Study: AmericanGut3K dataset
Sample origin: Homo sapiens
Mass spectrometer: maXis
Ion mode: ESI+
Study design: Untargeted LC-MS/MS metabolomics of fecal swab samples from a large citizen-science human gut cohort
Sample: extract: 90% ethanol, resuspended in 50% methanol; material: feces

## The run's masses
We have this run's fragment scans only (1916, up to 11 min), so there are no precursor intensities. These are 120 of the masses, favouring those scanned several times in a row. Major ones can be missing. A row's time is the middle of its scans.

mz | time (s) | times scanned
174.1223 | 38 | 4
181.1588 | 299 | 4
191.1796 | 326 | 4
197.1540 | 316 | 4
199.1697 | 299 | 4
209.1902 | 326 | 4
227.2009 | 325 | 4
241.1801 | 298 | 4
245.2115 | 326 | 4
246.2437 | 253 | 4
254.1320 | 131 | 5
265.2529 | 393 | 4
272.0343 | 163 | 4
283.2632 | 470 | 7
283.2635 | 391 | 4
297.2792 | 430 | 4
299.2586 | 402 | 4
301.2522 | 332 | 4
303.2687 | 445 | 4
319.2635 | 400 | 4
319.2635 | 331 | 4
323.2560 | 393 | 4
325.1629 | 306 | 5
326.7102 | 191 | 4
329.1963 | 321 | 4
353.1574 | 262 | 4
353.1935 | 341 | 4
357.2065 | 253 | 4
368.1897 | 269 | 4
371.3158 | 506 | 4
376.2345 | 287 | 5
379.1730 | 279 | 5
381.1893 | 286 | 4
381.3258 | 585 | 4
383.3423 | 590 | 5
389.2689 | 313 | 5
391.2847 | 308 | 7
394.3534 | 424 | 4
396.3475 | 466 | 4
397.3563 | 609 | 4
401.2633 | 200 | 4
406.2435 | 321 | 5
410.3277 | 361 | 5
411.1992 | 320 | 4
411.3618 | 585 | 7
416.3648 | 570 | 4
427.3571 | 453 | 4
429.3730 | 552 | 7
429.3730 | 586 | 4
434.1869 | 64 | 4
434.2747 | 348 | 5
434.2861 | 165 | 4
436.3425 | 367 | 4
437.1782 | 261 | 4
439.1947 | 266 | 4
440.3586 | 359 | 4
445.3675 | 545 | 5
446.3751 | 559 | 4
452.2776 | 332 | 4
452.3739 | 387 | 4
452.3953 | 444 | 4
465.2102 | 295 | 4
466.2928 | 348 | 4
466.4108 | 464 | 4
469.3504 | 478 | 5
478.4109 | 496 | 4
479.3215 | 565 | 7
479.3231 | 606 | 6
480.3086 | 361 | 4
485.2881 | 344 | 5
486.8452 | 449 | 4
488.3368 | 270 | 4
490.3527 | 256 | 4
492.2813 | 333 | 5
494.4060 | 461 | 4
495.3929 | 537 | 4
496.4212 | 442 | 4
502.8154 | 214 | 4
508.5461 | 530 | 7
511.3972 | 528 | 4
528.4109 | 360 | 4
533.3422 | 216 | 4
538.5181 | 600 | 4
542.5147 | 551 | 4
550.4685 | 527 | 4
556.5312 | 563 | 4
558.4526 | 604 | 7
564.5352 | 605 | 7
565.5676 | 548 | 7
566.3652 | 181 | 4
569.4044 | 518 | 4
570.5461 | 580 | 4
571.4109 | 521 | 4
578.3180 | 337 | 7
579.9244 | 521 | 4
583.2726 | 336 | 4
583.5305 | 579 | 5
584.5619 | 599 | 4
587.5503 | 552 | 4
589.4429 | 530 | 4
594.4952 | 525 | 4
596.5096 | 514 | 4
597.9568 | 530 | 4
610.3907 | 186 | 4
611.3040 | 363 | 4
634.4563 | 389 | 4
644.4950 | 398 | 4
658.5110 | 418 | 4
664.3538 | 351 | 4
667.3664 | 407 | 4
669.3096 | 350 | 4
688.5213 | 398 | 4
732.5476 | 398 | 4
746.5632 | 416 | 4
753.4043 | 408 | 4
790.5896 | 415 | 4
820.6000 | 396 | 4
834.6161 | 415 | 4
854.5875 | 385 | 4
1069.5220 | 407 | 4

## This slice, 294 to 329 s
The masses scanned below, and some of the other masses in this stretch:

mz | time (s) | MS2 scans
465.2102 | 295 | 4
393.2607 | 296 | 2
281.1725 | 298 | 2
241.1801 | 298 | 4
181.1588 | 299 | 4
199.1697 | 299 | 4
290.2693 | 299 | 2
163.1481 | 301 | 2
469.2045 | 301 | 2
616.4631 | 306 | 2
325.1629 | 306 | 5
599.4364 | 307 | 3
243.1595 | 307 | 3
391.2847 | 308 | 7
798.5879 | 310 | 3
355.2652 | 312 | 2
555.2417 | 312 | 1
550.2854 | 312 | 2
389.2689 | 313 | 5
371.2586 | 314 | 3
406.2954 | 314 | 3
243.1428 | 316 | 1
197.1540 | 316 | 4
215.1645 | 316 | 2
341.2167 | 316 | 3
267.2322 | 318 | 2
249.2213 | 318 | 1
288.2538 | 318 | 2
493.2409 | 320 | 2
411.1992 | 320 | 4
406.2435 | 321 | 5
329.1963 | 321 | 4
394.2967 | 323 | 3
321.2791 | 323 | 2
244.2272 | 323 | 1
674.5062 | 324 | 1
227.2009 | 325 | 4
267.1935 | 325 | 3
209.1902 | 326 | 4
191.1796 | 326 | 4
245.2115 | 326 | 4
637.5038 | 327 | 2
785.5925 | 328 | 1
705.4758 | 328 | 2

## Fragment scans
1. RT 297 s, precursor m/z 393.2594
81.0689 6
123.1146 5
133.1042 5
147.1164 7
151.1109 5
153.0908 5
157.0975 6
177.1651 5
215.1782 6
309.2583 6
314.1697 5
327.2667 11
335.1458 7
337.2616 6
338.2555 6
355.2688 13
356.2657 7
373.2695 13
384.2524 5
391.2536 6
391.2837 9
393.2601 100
Fragments with one fitting formula: 157.0975 C7H13N2O2+, 147.1164 C11H15+.

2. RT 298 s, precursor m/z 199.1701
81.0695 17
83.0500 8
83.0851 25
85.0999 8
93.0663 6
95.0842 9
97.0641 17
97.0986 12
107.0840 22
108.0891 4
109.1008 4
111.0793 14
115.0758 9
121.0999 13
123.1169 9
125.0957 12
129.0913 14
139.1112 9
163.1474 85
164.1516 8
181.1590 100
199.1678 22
The ion is C12H23O2+. May be an in-source fragment. Estimated probability 1.00.
Assigned peaks:
  81.0695: C6H9+
  83.0500: C5H7O+
  83.0851: C6H11+
  97.0641: C6H9O+
  109.1008: C8H13+ (loss of C4H10O2)
  115.0758: C6H11O2+ (loss of C6H12)
  123.1169: C9H15+ (loss of C3H8O2)
  125.0957: C8H13O+ (loss of C4H10O)
  129.0913: C7H13O2+ (loss of C5H10)
  139.1112: C9H15O+ (loss of C3H8O)
  163.1474: C12H19+ (loss of 2 H2O)
  181.1590: C12H21O+ (loss of H2O)
  199.1678: C12H23O2+ (precursor)

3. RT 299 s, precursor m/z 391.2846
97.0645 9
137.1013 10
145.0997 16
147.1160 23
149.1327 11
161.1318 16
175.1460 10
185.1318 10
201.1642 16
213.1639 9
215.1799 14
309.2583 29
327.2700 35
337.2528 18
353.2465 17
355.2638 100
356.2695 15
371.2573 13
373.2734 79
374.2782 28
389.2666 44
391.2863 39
The ion is C24H39O4+. Estimated probability 1.00.
Assigned peaks:
  97.0645: C6H9O+
  147.1160: C11H15+
  149.1327: C11H17+
  161.1318: C12H17+
  185.1318: C14H17+
  201.1642: C15H21+
  213.1639: C16H21+
  215.1799: C16H23+
  309.2583: C23H33+
  337.2528: C24H33O+ (loss of 3 H2O)
  355.2638: C24H35O2+ (loss of 2 H2O)
  373.2734: C24H37O3+ (loss of H2O)
  391.2863: C24H39O4+ (precursor)

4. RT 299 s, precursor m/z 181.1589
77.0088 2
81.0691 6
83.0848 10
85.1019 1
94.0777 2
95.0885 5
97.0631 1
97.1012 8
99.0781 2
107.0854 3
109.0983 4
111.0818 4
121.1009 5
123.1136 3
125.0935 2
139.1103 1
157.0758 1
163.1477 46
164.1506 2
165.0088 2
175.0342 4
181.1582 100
The ion is C12H21O+. May be an in-source fragment. Estimated probability 1.00.
Assigned peaks:
  81.0691: C6H9+
  83.0848: C6H11+ (loss of C6H10O)
  97.1012: C7H13+ (loss of C5H8O)
  107.0854: C8H11+ (loss of C4H10O)
  121.1009: C9H13+ (loss of C3H8O)
  163.1477: C12H19+ (loss of H2O)
  181.1582: C12H21O+ (precursor)

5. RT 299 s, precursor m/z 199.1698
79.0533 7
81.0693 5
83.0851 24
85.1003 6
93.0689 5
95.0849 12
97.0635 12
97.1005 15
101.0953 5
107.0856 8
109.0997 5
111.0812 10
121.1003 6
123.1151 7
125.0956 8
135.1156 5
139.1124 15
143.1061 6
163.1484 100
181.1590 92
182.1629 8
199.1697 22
The ion is C12H23O2+. Estimated probability 1.00. Likely class: Lactones. May be an in-source fragment.
Assigned peaks:
  79.0533: C6H7+
  81.0693: C6H9+
  83.0851: C6H11+
  85.1003: C6H13+
  93.0689: C7H9+
  95.0849: C7H11+
  97.1005: C7H13+
  101.0953: C6H13O+ (loss of C6H10O)
  107.0856: C8H11+
  111.0812: C7H11O+ (loss of C5H12O)
  121.1003: C9H13+
  125.0956: C8H13O+ (loss of C4H10O)
  139.1124: C9H15O+ (loss of C3H8O)
  143.1061: C8H15O2+ (loss of C4H8)
  163.1484: C12H19+ (loss of 2 H2O)
  181.1590: C12H21O+ (loss of H2O)
  199.1697: C12H23O2+ (precursor)

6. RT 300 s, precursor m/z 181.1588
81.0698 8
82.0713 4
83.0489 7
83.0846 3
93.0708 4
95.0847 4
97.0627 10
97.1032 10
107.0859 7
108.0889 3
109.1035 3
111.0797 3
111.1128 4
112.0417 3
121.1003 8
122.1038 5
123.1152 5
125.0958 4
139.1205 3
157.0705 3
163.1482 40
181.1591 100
The ion is C12H21O+. May be an in-source fragment. Estimated probability 1.00.
Assigned peaks:
  81.0698: C6H9+
  83.0489: C5H7O+ (loss of C7H14)
  83.0846: C6H11+ (loss of C6H10O)
  93.0708: C7H9+ (loss of C5H12O)
  95.0847: C7H11+ (loss of C5H10O)
  107.0859: C8H11+ (loss of C4H10O)
  111.0797: C7H11O+ (loss of C5H10)
  121.1003: C9H13+ (loss of C3H8O)
  125.0958: C8H13O+ (loss of C4H8)
  163.1482: C12H19+ (loss of H2O)
  181.1591: C12H21O+ (precursor)

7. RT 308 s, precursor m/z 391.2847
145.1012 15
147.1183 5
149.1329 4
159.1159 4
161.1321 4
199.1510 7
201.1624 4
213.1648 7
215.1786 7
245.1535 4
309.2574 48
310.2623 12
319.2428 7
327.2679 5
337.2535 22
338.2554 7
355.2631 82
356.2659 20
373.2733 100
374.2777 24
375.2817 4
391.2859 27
Tentative: 12-Ketolithocholic acid (C24H38O4, [M+H]+), CC(CCC(=O)O)C1CCC2C3CCC4CC(O)CCC4(C)C3CC(=O)C12C, or a close isomer.
Assigned peaks:
  145.1012: C11H13+
  149.1329: C11H17+
  161.1321: C12H17+
  215.1786: C16H23+
  245.1535: C16H21O2+
  309.2574: C23H33+
  319.2428: C24H31+
  327.2679: C23H35O+ (loss of CH2O2 + H2O)
  337.2535: C24H33O+ (loss of 3 H2O)
  355.2631: C24H35O2+ (loss of 2 H2O)
  373.2733: C24H37O3+ (loss of H2O)
  391.2859: C24H39O4+ (precursor)

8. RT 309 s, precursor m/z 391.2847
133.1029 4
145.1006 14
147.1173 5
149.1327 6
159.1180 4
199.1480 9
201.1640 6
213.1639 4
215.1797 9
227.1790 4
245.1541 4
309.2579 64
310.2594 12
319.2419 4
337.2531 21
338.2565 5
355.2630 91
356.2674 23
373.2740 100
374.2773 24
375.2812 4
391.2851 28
[M+H]+, C24H38O4, CC(CCC(=O)O)C1CCC2C3CCC4CC(O)CCC4(C)C3CC(=O)C12C, 12-Ketolithocholic acid [level 2] Stereochemistry is not determined.
Assigned peaks:
  145.1006: C11H13+
  149.1327: C11H17+
  199.1480: C15H19+
  201.1640: C15H21+
  213.1639: C16H21+
  215.1797: C16H23+
  227.1790: C17H23+
  245.1541: C16H21O2+
  309.2579: C23H33+
  319.2419: C24H31+
  337.2531: C24H33O+ (loss of 3 H2O)
  355.2630: C24H35O2+ (loss of 2 H2O)
  373.2740: C24H37O3+ (loss of H2O)
  391.2851: C24H39O4+ (precursor)

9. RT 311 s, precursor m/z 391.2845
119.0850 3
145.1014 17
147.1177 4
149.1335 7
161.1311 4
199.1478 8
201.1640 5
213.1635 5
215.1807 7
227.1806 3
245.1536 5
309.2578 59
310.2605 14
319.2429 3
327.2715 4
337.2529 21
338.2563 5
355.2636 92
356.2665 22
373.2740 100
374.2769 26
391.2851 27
12-Ketolithocholic acid, C24H38O4, [M+H]+, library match (level 2). SMILES CC(CCC(=O)O)C1CCC2C3CCC4CC(O)CCC4(C)C3CC(=O)C12C No standard was run, so an isomer is possible. Compound class: Steroids and steroid derivatives.
Assigned peaks:
  145.1014: C11H13+
  199.1478: C15H19+
  201.1640: C15H21+
  213.1635: C16H21+
  245.1536: C16H21O2+
  309.2578: C23H33+
  319.2429: C24H31+
  337.2529: C24H33O+ (loss of 3 H2O)
  355.2636: C24H35O2+ (loss of 2 H2O)
  373.2740: C24H37O3+ (loss of H2O)
  391.2851: C24H39O4+ (precursor)

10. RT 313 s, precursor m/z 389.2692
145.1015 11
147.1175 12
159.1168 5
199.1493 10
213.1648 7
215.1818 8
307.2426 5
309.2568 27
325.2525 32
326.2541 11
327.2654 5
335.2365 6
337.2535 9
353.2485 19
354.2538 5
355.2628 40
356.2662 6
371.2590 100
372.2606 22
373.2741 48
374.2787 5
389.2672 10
The ion is C24H37O4+. Estimated probability 1.00.
Assigned peaks:
  145.1015: C11H13+
  147.1175: C11H15+
  159.1168: C12H15+
  307.2426: C23H31+
  309.2568: C23H33+ (loss of CH4O4)
  325.2525: C23H33O+ (loss of CH2O2 + H2O)
  335.2365: C24H31O+ (loss of 3 H2O)
  353.2485: C24H33O2+ (loss of 2 H2O)
  371.2590: C24H35O3+ (loss of H2O)
  389.2672: C24H37O4+ (precursor)

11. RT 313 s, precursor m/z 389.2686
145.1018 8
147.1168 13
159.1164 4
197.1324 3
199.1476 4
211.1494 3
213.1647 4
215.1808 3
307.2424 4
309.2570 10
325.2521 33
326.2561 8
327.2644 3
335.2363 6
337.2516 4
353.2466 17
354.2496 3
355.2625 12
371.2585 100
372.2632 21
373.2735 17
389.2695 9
The ion is C24H37O4+. Estimated probability 1.00. Likely class: Steroids and steroid derivatives.
Assigned peaks:
  145.1018: C11H13+
  147.1168: C11H15+
  199.1476: C15H19+
  309.2570: C23H33+ (loss of CH4O4)
  325.2521: C23H33O+ (loss of CH2O2 + H2O)
  335.2363: C24H31O+ (loss of 3 H2O)
  353.2466: C24H33O2+ (loss of 2 H2O)
  371.2585: C24H35O3+ (loss of H2O)
  389.2695: C24H37O4+ (precursor)

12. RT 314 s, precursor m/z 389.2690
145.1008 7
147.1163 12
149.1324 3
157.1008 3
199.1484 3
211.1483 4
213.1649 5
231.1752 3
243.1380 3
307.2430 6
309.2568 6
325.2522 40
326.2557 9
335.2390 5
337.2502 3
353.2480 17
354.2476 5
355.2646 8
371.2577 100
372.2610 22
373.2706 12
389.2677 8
The ion is C24H37O4+. Estimated probability 1.00. Likely class: Steroids and steroid derivatives.
Assigned peaks:
  145.1008: C11H13+
  147.1163: C11H15+
  309.2568: C23H33+ (loss of CH4O4)
  325.2522: C23H33O+ (loss of CH2O2 + H2O)
  353.2480: C24H33O2+ (loss of 2 H2O)
  371.2577: C24H35O3+ (loss of H2O)
  389.2677: C24H37O4+ (precursor)

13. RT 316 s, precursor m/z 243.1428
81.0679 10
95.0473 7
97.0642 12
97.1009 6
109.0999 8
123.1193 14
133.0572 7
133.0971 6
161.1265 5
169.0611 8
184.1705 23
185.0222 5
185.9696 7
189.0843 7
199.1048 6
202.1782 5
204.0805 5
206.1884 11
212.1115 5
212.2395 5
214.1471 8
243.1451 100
Fragments with one fitting formula: 97.1009 C7H13+.

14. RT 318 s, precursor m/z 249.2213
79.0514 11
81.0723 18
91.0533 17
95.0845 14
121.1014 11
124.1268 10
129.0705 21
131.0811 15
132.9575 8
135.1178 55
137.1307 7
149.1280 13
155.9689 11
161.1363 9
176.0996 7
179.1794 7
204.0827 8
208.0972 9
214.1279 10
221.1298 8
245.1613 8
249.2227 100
Fragments with one fitting formula: 121.1014 C9H13+.

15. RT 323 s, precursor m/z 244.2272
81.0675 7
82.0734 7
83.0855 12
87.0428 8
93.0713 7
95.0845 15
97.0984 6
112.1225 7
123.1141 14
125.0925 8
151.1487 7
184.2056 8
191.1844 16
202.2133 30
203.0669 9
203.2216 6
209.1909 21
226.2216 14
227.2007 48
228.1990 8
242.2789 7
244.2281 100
[M+H]+ of C14H29NO2; a weak lead is N-lauroylethanolamine, CCCCCCCCCCCC(=O)NCCO or something close to it.

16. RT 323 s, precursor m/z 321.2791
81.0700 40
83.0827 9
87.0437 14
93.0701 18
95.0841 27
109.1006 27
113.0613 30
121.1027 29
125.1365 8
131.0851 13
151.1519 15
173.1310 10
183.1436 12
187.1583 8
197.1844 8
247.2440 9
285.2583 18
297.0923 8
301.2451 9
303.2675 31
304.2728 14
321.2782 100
Likely formula C21H36O2 ([M+H]+, ion C21H37O2+).

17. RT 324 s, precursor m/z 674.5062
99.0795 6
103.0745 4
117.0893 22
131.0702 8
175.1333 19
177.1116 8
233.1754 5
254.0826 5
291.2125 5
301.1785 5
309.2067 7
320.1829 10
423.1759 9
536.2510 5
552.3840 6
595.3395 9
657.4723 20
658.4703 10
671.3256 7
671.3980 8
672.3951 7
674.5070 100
Best ion formula, uncertain: C33H72NO12+. This scan alone may not settle the call.

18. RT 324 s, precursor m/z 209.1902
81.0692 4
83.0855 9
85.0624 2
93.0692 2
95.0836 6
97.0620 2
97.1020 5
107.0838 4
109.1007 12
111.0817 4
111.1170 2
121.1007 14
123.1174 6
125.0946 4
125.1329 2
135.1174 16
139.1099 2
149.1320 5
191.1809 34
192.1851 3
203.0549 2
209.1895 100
The ion is C14H25O+. Estimated probability 1.00. Likely class: Fatty Acyls. May be an in-source fragment.
Assigned peaks:
  81.0692: C6H9+
  83.0855: C6H11+
  93.0692: C7H9+
  97.1020: C7H13+
  109.1007: C8H13+
  111.1170: C8H15+ (loss of C6H10O)
  121.1007: C9H13+ (loss of C5H12O)
  123.1174: C9H15+ (loss of C5H10O)
  125.1329: C9H17+ (loss of C5H8O)
  135.1174: C10H15+ (loss of C4H10O)
  149.1320: C11H17+ (loss of C3H8O)
  209.1895: C14H25O+ (precursor)

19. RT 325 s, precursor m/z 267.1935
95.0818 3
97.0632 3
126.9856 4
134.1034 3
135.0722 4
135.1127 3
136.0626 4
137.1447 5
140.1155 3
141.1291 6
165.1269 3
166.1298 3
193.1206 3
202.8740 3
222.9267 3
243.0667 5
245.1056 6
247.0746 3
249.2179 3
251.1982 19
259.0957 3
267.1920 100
The ion is C14H28NaO3+. This ion alone may not settle the call.

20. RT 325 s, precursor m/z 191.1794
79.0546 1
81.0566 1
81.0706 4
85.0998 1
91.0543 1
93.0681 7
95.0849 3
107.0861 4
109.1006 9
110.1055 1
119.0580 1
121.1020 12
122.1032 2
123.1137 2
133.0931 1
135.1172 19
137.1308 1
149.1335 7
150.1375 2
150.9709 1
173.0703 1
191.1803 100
The ion is C14H23+. This scan alone may not settle the call. Estimated probability 0.98.
Assigned peaks:
  81.0706: C6H9+
  91.0543: C7H7+
  95.0849: C7H11+ (loss of C7H12)
  107.0861: C8H11+ (loss of C6H12)
  109.1006: C8H13+ (loss of C6H10)
  121.1020: C9H13+ (loss of C5H10)
  135.1172: C10H15+ (loss of C4H8)
  191.1803: C14H23+ (precursor)

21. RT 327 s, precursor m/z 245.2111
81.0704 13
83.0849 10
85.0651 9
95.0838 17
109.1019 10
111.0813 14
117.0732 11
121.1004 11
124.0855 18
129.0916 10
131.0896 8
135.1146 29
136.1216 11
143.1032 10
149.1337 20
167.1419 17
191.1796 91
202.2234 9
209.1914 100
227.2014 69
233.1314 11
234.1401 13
The ion is C14H29O3+. This ion alone may not settle the call.

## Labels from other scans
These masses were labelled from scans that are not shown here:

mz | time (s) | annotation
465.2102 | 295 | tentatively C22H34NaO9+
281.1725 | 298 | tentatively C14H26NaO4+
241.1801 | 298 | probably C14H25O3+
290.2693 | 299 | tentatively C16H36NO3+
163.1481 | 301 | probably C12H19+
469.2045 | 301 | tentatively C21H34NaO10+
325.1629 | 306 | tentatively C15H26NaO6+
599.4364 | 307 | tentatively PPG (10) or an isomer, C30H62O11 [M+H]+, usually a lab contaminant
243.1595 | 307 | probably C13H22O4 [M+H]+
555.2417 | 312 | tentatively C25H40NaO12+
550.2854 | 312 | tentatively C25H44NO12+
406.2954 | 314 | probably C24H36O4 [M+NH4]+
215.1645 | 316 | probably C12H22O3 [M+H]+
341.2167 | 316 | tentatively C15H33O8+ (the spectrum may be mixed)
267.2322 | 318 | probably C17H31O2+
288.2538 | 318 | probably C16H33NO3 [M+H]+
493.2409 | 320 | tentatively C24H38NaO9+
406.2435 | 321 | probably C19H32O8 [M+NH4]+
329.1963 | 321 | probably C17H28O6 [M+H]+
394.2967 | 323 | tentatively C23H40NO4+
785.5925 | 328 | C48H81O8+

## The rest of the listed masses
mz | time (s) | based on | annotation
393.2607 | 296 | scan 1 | unknown
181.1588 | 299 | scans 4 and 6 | C12H21O+
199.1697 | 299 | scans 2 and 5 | C12H23O2+
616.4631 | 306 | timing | probably [M+NH4]+ of the molecule that gives 599.4364 (tentatively PPG (10) or an isomer), usually a lab contaminant
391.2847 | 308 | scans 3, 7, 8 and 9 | putatively 12-Ketolithocholic acid, C24H38O4 [M+H]+
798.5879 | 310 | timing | probably [2M+NH4]+ of the molecule that gives 391.2847 (putatively 12-Ketolithocholic acid)
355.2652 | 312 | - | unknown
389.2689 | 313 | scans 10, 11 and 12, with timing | probably [M+H]+ of the molecule that gives 406.2954 (C24H36O4)
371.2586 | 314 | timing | probably [M+H-H2O]+ of the molecule that gives 406.2954 (C24H36O4)
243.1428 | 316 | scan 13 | unknown
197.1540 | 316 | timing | probably [M+H-H2O]+ of the molecule that gives 215.1645 (C12H22O3)
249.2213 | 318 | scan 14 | unknown
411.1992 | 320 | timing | probably [M+Na]+ of the molecule that gives 406.2435 (C19H32O8)
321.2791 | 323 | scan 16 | probably C21H36O2 [M+H]+
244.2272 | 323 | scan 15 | tentatively N-lauroylethanolamine or an isomer, C14H29NO2 [M+H]+
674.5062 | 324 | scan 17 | tentatively C33H72NO12+
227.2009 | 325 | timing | probably [M+H-NH3]+ of the molecule that gives 244.2272 (tentatively N-lauroylethanolamine or an isomer)
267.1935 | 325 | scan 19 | probably C14H28NaO3+
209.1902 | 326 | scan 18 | C14H25O+
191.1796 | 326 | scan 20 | probably C14H23+
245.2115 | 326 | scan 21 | probably C14H29O3+
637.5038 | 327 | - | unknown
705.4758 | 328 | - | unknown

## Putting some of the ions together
- At 307 s, 2 masses probably come from one molecule, tentatively PPG (10) or an isomer (C30H62O11), usually a lab contaminant: 599.4364 [M+H]+ and 616.4631 [M+NH4]+.
- At 308 s, 2 masses probably come from one molecule, putatively 12-Ketolithocholic acid (C24H38O4): 391.2847 [M+H]+ and 798.5879 [2M+NH4]+.
- At 314 s, 3 masses probably come from one molecule, C24H36O4: 406.2954 [M+NH4]+, 389.2689 [M+H]+ and 371.2586 [M+H-H2O]+.
- At 316 s, 2 masses probably come from one molecule, C12H22O3: 215.1645 [M+H]+ and 197.1540 [M+H-H2O]+.
- At 321 s, 2 masses probably come from one molecule, C19H32O8: 406.2435 [M+NH4]+ and 411.1992 [M+Na]+.
- At 323 s, 2 masses probably come from one molecule, tentatively N-lauroylethanolamine or an isomer (C14H29NO2): 244.2272 [M+H]+ and 227.2009 [M+H-NH3]+.